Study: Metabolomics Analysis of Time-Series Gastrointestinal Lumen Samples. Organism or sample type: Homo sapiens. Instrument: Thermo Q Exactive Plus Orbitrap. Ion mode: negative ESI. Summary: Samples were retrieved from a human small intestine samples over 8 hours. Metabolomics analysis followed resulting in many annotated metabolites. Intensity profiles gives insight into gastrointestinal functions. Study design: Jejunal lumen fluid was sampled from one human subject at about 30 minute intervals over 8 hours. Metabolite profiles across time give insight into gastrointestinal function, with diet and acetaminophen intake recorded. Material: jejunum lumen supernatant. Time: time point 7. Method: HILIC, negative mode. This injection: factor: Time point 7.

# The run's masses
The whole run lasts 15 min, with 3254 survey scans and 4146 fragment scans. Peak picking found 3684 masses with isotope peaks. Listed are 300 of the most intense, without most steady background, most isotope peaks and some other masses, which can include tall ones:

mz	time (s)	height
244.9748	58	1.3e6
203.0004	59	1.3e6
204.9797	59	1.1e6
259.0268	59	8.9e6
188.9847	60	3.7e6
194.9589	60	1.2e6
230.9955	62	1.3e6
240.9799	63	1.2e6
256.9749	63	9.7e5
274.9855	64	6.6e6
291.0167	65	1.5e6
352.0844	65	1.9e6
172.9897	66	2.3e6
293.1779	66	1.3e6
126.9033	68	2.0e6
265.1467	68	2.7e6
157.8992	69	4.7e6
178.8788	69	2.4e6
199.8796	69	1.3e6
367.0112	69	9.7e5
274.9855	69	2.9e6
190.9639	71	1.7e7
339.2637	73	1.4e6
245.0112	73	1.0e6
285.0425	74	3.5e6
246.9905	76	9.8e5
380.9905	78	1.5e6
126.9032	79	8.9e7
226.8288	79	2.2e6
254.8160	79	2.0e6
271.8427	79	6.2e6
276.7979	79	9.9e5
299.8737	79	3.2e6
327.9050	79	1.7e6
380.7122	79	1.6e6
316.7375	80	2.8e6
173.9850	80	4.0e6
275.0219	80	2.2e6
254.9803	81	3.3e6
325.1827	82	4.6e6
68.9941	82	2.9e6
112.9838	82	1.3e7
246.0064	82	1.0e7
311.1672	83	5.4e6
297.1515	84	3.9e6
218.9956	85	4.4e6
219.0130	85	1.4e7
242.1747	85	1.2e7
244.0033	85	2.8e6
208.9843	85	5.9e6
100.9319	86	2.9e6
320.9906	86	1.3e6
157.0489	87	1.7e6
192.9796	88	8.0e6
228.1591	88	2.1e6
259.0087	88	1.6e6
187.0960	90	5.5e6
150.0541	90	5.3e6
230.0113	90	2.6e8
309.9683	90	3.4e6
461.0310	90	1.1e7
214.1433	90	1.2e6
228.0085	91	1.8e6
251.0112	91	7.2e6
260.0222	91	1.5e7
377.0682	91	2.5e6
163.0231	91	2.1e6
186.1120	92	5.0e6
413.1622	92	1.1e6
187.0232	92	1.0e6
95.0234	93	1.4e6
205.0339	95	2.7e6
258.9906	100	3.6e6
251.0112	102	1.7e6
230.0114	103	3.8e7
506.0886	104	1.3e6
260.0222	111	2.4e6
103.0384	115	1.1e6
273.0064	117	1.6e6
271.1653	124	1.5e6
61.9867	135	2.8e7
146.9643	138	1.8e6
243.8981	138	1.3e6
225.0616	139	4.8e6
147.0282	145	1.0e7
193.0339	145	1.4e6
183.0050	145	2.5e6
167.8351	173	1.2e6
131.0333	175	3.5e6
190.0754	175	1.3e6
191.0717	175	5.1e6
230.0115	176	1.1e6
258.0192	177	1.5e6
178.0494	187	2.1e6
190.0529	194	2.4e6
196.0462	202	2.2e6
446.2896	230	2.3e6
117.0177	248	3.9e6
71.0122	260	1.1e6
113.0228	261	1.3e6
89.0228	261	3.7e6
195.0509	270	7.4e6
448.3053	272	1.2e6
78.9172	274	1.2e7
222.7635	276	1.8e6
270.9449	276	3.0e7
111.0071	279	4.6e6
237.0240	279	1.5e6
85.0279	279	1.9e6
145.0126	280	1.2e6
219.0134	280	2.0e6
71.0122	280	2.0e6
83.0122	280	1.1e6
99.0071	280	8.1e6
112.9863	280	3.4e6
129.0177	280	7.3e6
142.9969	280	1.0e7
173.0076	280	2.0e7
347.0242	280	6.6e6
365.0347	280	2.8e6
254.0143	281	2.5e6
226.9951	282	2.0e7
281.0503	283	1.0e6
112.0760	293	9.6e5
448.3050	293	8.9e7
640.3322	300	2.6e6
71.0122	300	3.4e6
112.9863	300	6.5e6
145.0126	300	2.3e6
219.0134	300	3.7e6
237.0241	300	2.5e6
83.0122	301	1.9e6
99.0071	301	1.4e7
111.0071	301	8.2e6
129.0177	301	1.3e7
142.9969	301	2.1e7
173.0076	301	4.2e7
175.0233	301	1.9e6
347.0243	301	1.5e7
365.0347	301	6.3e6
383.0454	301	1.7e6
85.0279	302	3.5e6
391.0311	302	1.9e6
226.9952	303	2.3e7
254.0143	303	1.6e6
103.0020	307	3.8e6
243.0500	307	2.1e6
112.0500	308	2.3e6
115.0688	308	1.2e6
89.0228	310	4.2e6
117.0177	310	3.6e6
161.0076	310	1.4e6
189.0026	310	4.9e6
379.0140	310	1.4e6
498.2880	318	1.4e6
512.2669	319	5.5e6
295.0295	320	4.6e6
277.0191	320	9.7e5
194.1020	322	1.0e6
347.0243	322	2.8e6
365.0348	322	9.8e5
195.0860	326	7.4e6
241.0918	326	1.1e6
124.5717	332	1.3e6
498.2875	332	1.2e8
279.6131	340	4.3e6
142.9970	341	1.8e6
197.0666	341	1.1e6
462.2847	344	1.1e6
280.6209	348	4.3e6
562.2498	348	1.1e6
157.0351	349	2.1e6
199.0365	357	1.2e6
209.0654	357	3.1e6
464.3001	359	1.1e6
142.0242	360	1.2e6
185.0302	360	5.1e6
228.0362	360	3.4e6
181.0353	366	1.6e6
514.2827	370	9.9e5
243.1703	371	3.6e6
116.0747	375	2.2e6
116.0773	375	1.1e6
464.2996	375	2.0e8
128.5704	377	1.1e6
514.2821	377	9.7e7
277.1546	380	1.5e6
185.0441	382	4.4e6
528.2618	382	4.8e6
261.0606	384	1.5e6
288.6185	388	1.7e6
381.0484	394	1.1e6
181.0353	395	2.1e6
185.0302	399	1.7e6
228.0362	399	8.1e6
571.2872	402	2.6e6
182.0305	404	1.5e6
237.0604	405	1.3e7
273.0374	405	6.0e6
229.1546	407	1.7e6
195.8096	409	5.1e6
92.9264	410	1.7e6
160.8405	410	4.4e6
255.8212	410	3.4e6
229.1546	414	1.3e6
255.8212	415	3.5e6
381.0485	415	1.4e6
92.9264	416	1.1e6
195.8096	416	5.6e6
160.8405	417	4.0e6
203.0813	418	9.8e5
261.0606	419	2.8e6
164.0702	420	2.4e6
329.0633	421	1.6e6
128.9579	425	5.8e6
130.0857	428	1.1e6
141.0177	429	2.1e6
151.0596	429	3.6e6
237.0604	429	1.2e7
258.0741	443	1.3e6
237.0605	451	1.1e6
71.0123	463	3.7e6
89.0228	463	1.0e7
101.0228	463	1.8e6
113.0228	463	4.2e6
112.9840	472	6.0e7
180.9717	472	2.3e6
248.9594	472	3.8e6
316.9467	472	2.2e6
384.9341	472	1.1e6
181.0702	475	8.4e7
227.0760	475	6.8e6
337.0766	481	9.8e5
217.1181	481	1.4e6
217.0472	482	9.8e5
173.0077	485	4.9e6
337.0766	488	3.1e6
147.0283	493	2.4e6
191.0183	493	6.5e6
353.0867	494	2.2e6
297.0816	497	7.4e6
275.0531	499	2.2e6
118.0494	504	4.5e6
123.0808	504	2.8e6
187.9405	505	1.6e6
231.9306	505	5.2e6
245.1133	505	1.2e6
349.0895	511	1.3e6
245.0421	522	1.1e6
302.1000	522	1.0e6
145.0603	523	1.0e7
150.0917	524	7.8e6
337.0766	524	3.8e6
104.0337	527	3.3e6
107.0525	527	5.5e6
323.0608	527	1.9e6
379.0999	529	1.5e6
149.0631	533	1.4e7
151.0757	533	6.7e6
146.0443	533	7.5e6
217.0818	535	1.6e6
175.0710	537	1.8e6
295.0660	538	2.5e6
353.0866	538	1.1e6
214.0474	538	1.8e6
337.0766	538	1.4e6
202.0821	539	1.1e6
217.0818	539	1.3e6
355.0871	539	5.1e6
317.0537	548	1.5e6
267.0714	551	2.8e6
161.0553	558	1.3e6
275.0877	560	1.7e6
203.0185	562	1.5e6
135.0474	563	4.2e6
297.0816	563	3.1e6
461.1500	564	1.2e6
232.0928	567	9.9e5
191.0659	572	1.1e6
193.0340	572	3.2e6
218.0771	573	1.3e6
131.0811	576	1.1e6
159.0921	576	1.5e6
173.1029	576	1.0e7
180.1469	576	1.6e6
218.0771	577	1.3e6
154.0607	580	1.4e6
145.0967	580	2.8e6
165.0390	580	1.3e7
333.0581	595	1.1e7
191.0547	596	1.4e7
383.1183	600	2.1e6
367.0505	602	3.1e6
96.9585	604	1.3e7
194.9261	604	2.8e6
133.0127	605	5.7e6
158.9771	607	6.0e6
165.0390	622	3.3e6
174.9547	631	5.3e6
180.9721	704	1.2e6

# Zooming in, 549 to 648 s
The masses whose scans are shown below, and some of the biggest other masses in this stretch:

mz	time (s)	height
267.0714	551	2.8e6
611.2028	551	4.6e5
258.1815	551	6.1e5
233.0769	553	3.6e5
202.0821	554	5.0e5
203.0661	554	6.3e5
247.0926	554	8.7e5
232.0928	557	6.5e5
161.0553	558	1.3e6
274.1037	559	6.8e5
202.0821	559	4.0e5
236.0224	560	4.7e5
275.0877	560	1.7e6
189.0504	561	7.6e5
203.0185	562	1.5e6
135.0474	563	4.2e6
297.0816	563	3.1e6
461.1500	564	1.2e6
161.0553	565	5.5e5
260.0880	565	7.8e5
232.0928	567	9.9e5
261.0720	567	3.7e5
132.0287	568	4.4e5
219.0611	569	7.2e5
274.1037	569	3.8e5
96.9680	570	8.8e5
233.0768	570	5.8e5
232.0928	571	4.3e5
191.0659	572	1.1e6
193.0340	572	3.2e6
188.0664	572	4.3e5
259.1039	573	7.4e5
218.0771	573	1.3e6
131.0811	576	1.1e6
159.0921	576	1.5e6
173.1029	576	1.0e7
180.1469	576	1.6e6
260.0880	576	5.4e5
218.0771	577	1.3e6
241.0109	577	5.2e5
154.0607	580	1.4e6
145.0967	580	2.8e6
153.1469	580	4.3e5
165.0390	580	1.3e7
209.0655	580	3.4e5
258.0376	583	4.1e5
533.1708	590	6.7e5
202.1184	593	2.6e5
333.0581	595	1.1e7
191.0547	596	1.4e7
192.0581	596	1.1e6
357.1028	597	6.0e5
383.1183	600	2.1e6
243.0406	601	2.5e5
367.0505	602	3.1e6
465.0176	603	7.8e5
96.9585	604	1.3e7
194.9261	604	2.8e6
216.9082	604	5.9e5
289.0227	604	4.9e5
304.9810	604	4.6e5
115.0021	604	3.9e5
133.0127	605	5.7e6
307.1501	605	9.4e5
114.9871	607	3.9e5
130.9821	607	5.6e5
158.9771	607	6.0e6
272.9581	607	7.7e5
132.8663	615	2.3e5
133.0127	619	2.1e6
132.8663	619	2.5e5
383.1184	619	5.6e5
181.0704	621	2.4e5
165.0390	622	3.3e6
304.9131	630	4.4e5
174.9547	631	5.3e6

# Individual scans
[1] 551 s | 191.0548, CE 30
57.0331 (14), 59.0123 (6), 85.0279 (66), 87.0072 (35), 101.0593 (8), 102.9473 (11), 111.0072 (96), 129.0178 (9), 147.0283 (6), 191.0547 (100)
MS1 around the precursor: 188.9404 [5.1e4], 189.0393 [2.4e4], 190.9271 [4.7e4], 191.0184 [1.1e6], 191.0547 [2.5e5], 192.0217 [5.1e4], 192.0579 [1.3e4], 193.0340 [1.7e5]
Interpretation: Ion formula C7H11O6-; adduct and structure open. Possibly formed in the source.
Peak assignments:
57.0331 C3H5O-
59.0123 C2H3O2-
85.0279 C4H5O2-
87.0072 C3H3O3-
101.0593 C5H9O2- loss of C2H2O4
111.0072 C5H3O3-
129.0178 C5H5O4- loss of C2H6O2
147.0283 C5H7O5- loss of C2H4O
191.0547 precursor

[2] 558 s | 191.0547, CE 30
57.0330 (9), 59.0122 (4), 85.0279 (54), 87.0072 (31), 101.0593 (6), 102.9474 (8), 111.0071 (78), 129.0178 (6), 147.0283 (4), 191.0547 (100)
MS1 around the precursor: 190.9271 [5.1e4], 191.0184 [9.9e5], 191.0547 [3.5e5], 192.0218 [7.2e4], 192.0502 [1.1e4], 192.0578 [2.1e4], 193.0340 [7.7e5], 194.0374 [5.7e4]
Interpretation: Likely Quinic acid, O=C(O)C1(O)CC(O)C(O)C(O)C1 or a close isomer (C7H12O6, [M-H]-). The spectrum may be mixed.
Peak assignments:
57.0330 C3H5O-
59.0122 C2H3O2-
85.0279 C4H5O2-
87.0072 C3H3O3-
101.0593 C5H9O2- loss of C2H2O4
111.0071 C5H3O3-
129.0178 C5H5O4- loss of C2H6O2
147.0283 C5H7O5- loss of C2H4O
191.0547 precursor
Structure candidates for C7H12O6 [M-H]-, most likely first:
Quinic acid, O=C(O)C1(O)CC(O)C(O)C(O)C1: 47%
not listed: 53%

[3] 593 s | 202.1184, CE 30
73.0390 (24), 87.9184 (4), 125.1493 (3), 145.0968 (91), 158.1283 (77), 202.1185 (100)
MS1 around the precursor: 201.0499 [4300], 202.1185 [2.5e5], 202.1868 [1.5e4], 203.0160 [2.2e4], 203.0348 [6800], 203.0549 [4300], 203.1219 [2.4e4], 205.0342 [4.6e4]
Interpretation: Likely GK dipeptide, NCCCCC(NC(=O)CN)C(=O)O or a close isomer (C8H17N3O3, [M-H]-). Likely class: Carboxylic acids and derivatives.
Peak assignments:
73.0390 C2H5N2O-
145.0968 C6H13N2O2- loss of C2H3NO
158.1283 C7H16N3O- loss of CO2
202.1185 precursor

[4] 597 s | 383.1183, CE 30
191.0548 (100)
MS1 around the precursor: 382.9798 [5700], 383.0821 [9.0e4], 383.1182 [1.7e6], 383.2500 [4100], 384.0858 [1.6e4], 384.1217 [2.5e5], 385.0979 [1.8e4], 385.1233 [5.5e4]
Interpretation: Ion formula probably C14H23O12-.
Peak assignments:
191.0548 C7H11O6-

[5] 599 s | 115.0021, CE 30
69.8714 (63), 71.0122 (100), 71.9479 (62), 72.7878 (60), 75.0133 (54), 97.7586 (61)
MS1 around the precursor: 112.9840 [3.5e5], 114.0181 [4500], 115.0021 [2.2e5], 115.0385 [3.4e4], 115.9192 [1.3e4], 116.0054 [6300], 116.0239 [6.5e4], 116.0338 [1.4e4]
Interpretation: Ion formula probably C4H3O4-. Some main peaks are unassigned, so the spectrum may be mixed.

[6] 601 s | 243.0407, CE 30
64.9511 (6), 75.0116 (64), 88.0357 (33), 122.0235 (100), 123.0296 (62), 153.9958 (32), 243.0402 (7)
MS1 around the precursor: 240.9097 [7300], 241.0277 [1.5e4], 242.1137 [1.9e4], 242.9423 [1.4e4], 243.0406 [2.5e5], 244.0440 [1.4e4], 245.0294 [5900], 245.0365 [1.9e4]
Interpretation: Candidate ion formulas, none certain: C9H11N2O4S-, score 0.28. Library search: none.

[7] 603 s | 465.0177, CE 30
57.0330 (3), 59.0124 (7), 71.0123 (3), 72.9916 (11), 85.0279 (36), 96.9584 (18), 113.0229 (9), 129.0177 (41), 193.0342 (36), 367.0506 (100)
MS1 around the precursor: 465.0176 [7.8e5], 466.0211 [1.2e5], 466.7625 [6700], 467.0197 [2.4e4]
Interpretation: Candidate ion formulas, none certain: C12H19O15P2-, score 0.63; C13H13N4O13S-, score 0.16; C12H17O17S-, score 0.12. If right, neutral C12H20O15P2, [M-H]-. Assuming C12H19O15P2-: fragments: 129.0177 C5H5O4-, 113.0229 C5H5O3-, 85.0279 C4H5O2-, 72.9916 C2HO3-, 59.0124 C2H3O2-. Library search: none.

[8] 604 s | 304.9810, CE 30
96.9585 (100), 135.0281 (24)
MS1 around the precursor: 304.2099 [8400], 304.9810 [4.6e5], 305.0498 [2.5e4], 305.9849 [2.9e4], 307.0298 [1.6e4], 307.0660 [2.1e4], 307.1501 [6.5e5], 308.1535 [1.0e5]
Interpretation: Reads as inorganic or metal-containing ion.

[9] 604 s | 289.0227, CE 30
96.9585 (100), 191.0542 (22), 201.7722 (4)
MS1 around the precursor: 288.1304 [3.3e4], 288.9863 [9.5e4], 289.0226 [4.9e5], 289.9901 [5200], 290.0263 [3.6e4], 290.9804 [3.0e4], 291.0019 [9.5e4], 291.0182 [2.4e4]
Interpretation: Reads as inorganic or metal-containing ion.

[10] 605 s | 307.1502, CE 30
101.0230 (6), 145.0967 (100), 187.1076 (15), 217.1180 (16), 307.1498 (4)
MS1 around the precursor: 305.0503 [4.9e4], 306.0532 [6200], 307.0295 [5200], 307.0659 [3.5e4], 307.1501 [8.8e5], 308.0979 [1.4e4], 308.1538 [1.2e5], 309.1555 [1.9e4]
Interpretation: Likely fructosyl-lysine, NC(CCCCNCC(=O)C(O)C(O)C(O)CO)C(=O)O (C12H24N2O7, [M-H]-). Likely class: Carboxylic acids and derivatives.
Peak assignments:
101.0230 C4H5O3-
145.0967 C6H13N2O2- (*NCCCCC(N)C(=O)O)
187.1076 C8H15N2O3- (*C(=O)CNCCCCC(N)C(=O)O)
217.1180 C9H17N2O4- (*C(O)C(=O)CNCCCCC(N)C(=O)O)
307.1498 precursor
Structure candidates for C12H24N2O7 [M-H]-, most likely first:
fructosyl-lysine, NC(CCCCNCC(=O)C(O)C(O)C(O)CO)C(=O)O: 85%
not listed: 15%

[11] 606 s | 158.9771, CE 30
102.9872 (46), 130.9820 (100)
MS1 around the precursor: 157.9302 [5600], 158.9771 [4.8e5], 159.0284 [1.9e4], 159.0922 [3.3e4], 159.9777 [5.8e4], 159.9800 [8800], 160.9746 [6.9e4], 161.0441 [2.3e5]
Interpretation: Reads as magnesium adduct ion (MgC3H3O6-).

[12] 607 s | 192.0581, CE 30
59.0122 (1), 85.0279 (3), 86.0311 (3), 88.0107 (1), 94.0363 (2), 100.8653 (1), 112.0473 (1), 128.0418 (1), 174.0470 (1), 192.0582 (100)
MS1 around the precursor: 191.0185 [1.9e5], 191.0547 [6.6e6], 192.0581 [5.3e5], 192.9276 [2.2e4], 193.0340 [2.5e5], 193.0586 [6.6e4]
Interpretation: Ion formula probably C7H11O6-. What was isolated is the M+1 isotope of that ion.

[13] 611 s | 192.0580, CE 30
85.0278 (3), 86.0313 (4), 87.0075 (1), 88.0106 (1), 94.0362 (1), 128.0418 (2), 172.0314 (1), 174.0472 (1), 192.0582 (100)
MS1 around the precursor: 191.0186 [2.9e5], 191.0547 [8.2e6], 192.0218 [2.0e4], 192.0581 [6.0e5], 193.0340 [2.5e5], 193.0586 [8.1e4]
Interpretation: Ion formula C7H11O6-; adduct and structure open. What was isolated is the M+1 isotope of that ion.

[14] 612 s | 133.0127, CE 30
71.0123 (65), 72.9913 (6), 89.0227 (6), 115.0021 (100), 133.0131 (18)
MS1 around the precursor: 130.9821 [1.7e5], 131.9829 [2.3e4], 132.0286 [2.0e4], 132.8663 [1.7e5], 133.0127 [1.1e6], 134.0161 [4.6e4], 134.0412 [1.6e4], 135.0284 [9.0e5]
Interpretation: Likely Malic acid, O=C(O)CC(O)C(=O)O or a close isomer (C4H6O5, [M-H]-).
Peak assignments:
71.0123 C3H3O2- loss of CH2O3
72.9913 C2HO3- loss of C2H4O2
89.0227 C3H5O3- loss of CO2
115.0021 C4H3O4- loss of H2O
133.0131 precursor
Structure candidates for C4H6O5 [M-H]-, most likely first:
Malic acid, O=C(O)CC(O)C(=O)O: 42%
2,3-dihydroxy-4-oxobutanoic acid, O=CC(O)C(O)C(=O)O: 9%
2,4,4-trihydroxybut-3-enoic acid, O=C(O)C(O)C=C(O)O: 8%
3,4,4-trihydroxybut-2-enoic acid, O=C(O)C=C(O)C(O)O: 4%
not listed: 37%

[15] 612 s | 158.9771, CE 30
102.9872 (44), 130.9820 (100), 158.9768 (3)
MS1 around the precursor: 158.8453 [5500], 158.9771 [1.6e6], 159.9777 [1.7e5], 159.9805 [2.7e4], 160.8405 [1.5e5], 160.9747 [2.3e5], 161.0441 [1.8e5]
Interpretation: Reads as magnesium adduct ion (MgC3H3O6-).

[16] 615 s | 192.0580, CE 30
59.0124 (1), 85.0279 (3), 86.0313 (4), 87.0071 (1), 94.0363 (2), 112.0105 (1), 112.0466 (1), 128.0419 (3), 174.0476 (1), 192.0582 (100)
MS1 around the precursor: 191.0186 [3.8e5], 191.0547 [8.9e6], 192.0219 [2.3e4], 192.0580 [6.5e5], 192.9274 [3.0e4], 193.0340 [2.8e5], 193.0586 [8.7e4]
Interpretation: Ion formula C7H11O6-; adduct and structure open. What was isolated is the M+1 isotope of that ion.

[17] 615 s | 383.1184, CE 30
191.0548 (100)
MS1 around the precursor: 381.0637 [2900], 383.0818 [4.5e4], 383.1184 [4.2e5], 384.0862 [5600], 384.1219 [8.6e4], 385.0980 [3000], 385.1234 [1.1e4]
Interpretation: Ion formula probably C14H23O12-. This scan alone may not settle the call.
Peak assignments:
191.0548 C7H11O6-

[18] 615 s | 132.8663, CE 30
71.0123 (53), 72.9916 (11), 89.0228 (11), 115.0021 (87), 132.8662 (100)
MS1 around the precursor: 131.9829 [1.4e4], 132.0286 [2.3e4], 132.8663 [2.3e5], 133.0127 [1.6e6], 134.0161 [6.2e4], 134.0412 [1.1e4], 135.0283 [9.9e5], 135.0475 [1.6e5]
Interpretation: Formula: undetermined. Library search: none. The spectrum may be mixed.

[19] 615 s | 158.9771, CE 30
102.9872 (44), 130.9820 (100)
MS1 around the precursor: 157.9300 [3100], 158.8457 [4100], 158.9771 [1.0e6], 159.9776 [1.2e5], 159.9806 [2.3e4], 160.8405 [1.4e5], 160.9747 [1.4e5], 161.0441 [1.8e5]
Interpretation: Reads as magnesium adduct ion (MgC3H3O6-).

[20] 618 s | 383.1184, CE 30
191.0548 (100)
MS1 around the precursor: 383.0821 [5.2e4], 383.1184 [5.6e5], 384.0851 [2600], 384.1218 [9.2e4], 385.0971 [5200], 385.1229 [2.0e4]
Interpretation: Ion formula probably C14H23O12-. This scan alone may not settle the call.
Peak assignments:
191.0548 C7H11O6-

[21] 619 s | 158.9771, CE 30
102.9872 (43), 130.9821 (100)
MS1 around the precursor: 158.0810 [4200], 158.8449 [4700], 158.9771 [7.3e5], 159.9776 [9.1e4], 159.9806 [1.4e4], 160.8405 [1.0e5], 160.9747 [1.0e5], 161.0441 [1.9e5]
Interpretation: Reads as magnesium adduct ion (MgC3H3O6-).

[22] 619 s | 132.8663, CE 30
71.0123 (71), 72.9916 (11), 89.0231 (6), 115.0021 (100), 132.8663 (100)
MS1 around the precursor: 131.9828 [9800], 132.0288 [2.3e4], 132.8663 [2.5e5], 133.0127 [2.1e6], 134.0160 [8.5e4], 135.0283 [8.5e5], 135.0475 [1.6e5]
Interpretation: Formula: undetermined. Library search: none. The spectrum may be mixed.

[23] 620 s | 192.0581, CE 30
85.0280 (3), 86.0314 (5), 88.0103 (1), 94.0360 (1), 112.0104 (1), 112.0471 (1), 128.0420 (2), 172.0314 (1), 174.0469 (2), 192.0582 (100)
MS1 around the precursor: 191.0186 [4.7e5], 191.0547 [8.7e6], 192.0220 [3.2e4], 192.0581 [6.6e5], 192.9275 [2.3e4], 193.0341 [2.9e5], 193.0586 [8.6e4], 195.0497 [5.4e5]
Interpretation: Ion formula C7H11O6-; adduct and structure open. What was isolated is the M+1 isotope of that ion.

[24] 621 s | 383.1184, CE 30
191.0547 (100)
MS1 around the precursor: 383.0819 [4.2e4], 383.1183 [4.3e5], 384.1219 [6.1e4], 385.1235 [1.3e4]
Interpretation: Ion formula probably C14H23O12-. This scan alone may not settle the call.
Peak assignments:
191.0547 C7H11O6-

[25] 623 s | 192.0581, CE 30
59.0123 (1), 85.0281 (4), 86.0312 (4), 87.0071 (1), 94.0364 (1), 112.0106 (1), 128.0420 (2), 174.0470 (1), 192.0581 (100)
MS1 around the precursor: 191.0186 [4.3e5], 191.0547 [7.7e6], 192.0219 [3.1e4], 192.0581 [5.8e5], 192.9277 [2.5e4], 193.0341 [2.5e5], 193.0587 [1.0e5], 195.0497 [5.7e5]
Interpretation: Ion formula C7H11O6-; adduct and structure open. What was isolated is the M+1 isotope of that ion.

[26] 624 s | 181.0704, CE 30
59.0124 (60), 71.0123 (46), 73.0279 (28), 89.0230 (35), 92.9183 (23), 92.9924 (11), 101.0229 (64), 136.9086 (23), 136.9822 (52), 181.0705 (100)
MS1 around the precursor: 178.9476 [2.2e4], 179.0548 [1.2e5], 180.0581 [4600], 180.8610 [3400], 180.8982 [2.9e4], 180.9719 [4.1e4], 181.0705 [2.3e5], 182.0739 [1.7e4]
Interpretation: [M-H]- of C6H14O6; a weak lead is Mannitol, OCC(O)C(O)C(O)C(O)CO or something close to it. Likely class: Organooxygen compounds.
Peak assignments:
59.0124 C2H3O2-
71.0123 C3H3O2-
73.0279 C3H5O2-
89.0230 C3H5O3- loss of C3H8O3
101.0229 C4H5O3-
181.0705 precursor

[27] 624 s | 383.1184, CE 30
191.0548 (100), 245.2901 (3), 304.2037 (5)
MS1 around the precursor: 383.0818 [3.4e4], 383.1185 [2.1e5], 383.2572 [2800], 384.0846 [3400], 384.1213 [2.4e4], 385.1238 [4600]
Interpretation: Ion formula probably C14H23O12-. This scan alone may not settle the call.
Peak assignments:
191.0548 C7H11O6-

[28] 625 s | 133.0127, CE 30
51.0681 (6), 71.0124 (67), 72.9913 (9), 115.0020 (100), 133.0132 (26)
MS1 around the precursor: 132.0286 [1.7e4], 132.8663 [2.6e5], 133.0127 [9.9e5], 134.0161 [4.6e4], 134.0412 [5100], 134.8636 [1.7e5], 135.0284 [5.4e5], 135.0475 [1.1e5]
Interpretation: Likely Malic acid, O=C(O)CC(O)C(=O)O or a close isomer (C4H6O5, [M-H]-).
Peak assignments:
71.0124 C3H3O2- loss of CH2O3
72.9913 C2HO3- loss of C2H4O2
115.0020 C4H3O4- loss of H2O
133.0132 precursor
Structure candidates for C4H6O5 [M-H]-, most likely first:
Malic acid, O=C(O)CC(O)C(=O)O: 42%
2,3-dihydroxy-4-oxobutanoic acid, O=CC(O)C(O)C(=O)O: 9%
2,4,4-trihydroxybut-3-enoic acid, O=C(O)C(O)C=C(O)O: 8%
3,4,4-trihydroxybut-2-enoic acid, O=C(O)C=C(O)C(O)O: 4%
not listed: 37%

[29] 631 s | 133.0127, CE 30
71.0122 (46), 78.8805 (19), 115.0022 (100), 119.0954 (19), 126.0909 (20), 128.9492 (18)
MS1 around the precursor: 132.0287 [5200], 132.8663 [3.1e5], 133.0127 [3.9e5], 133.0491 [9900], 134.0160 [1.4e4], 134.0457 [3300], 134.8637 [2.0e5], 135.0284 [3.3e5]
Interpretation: Ion formula C4H5O5-; adduct and structure open.
Peak assignments:
71.0122 C3H3O2- loss of CH2O3
115.0022 C4H3O4- loss of H2O

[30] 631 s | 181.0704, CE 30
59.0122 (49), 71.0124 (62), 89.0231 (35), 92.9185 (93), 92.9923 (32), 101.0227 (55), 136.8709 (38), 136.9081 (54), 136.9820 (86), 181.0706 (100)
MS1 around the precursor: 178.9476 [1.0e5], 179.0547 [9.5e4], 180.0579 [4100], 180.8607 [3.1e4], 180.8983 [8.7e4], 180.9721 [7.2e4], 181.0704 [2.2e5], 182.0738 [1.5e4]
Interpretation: Ion formula C6H13O6-; adduct and structure open.

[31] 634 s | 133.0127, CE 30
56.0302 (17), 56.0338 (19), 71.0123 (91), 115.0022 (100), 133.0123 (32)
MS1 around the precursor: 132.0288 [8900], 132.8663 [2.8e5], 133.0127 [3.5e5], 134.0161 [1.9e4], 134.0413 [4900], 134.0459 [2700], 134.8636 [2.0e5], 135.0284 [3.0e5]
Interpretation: Ion formula C4H5O5-; adduct and structure open.
Peak assignments:
71.0123 C3H3O2- loss of CH2O3
115.0022 C4H3O4- loss of H2O
133.0123 precursor

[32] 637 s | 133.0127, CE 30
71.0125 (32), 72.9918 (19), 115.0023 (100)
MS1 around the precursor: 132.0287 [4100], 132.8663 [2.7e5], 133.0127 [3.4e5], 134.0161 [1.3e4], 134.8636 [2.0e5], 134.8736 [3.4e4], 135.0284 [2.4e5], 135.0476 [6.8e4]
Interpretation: Ion formula C4H5O5-; adduct and structure open.
Peak assignments:
71.0125 C3H3O2- loss of CH2O3
72.9918 C2HO3- loss of C2H4O2
115.0023 C4H3O4- loss of H2O

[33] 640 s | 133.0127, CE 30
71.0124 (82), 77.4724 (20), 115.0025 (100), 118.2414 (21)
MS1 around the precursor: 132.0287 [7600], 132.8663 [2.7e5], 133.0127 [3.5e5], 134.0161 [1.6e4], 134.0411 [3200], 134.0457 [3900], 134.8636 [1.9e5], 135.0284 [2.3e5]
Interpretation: Ion formula C4H5O5-; adduct and structure open.
Peak assignments:
71.0124 C3H3O2- loss of CH2O3
115.0025 C4H3O4- loss of H2O

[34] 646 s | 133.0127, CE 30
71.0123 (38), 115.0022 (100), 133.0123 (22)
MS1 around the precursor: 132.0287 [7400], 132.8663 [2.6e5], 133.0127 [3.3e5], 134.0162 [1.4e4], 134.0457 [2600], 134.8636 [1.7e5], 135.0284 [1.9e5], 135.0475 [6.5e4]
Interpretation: Ion formula C4H5O5-; adduct and structure open.
Peak assignments:
71.0123 C3H3O2- loss of CH2O3
115.0022 C4H3O4- loss of H2O
133.0123 precursor

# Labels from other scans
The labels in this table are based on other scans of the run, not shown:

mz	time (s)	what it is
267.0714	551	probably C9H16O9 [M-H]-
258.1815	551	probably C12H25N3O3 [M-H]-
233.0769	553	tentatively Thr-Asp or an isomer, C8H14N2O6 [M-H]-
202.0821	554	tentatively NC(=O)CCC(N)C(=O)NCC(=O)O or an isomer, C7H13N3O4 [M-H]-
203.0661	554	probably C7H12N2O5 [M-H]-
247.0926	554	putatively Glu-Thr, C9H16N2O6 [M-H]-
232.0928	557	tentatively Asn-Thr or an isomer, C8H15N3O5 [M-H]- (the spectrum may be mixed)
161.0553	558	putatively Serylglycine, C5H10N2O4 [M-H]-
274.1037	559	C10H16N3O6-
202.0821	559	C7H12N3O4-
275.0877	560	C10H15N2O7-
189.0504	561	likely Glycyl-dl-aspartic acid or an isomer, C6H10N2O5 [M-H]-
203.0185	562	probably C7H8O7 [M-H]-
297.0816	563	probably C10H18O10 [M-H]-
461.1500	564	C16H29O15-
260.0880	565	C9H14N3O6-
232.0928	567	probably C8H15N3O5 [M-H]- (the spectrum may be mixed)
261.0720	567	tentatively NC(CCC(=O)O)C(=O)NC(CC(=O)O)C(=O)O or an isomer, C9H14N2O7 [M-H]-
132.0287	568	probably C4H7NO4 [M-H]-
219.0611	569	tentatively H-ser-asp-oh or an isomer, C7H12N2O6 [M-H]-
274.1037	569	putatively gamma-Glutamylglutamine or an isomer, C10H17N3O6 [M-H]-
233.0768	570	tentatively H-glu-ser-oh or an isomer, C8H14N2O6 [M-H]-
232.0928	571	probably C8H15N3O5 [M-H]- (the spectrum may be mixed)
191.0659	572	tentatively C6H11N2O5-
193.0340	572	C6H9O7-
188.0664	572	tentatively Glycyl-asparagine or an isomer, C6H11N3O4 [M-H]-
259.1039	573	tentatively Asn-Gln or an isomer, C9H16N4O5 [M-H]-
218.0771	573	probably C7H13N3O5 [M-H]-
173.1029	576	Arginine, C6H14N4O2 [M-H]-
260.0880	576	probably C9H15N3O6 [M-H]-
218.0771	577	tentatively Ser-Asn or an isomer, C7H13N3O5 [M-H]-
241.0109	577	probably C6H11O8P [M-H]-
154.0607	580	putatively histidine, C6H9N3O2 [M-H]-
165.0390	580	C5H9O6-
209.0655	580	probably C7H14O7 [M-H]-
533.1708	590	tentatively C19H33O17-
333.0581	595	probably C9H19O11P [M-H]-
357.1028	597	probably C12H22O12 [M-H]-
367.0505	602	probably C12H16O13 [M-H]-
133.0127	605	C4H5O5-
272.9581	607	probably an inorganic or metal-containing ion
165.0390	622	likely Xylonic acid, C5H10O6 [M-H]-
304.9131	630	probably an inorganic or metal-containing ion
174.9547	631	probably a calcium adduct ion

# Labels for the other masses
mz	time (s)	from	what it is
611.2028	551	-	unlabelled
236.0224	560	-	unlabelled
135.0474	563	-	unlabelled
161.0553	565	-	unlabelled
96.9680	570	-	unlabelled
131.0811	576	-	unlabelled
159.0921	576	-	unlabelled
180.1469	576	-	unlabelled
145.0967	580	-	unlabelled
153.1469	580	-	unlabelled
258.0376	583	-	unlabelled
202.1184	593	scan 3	likely GK dipeptide or an isomer, C8H17N3O3 [M-H]-
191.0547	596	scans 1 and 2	likely Quinic acid or an isomer, C7H12O6 [M-H]- (the spectrum may be mixed)
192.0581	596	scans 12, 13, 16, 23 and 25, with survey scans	probably an isotope peak of 191.0547
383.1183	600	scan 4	tentatively C14H23O12-
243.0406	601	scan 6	unlabelled
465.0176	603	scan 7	unlabelled
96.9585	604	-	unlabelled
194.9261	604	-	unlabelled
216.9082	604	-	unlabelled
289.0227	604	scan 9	probably an inorganic or metal-containing ion
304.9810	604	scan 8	probably an inorganic or metal-containing ion
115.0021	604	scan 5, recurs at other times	tentatively C4H3O4- (the spectrum may be mixed) (perhaps background, or a peak's tail)
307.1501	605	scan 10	likely fructosyl-lysine, C12H24N2O7 [M-H]-
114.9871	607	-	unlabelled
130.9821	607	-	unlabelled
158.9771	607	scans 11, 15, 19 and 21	probably a magnesium adduct ion
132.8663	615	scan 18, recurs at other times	unlabelled (perhaps background, or a peak's tail)
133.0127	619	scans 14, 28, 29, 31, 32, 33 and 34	likely Malic acid or an isomer, C4H6O5 [M-H]-
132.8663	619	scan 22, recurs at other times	unlabelled (perhaps background, or a peak's tail)
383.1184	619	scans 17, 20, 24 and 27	tentatively C14H23O12-
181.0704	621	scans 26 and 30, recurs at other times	tentatively Mannitol or an isomer, C6H14O6 [M-H]- (perhaps background, or a peak's tail)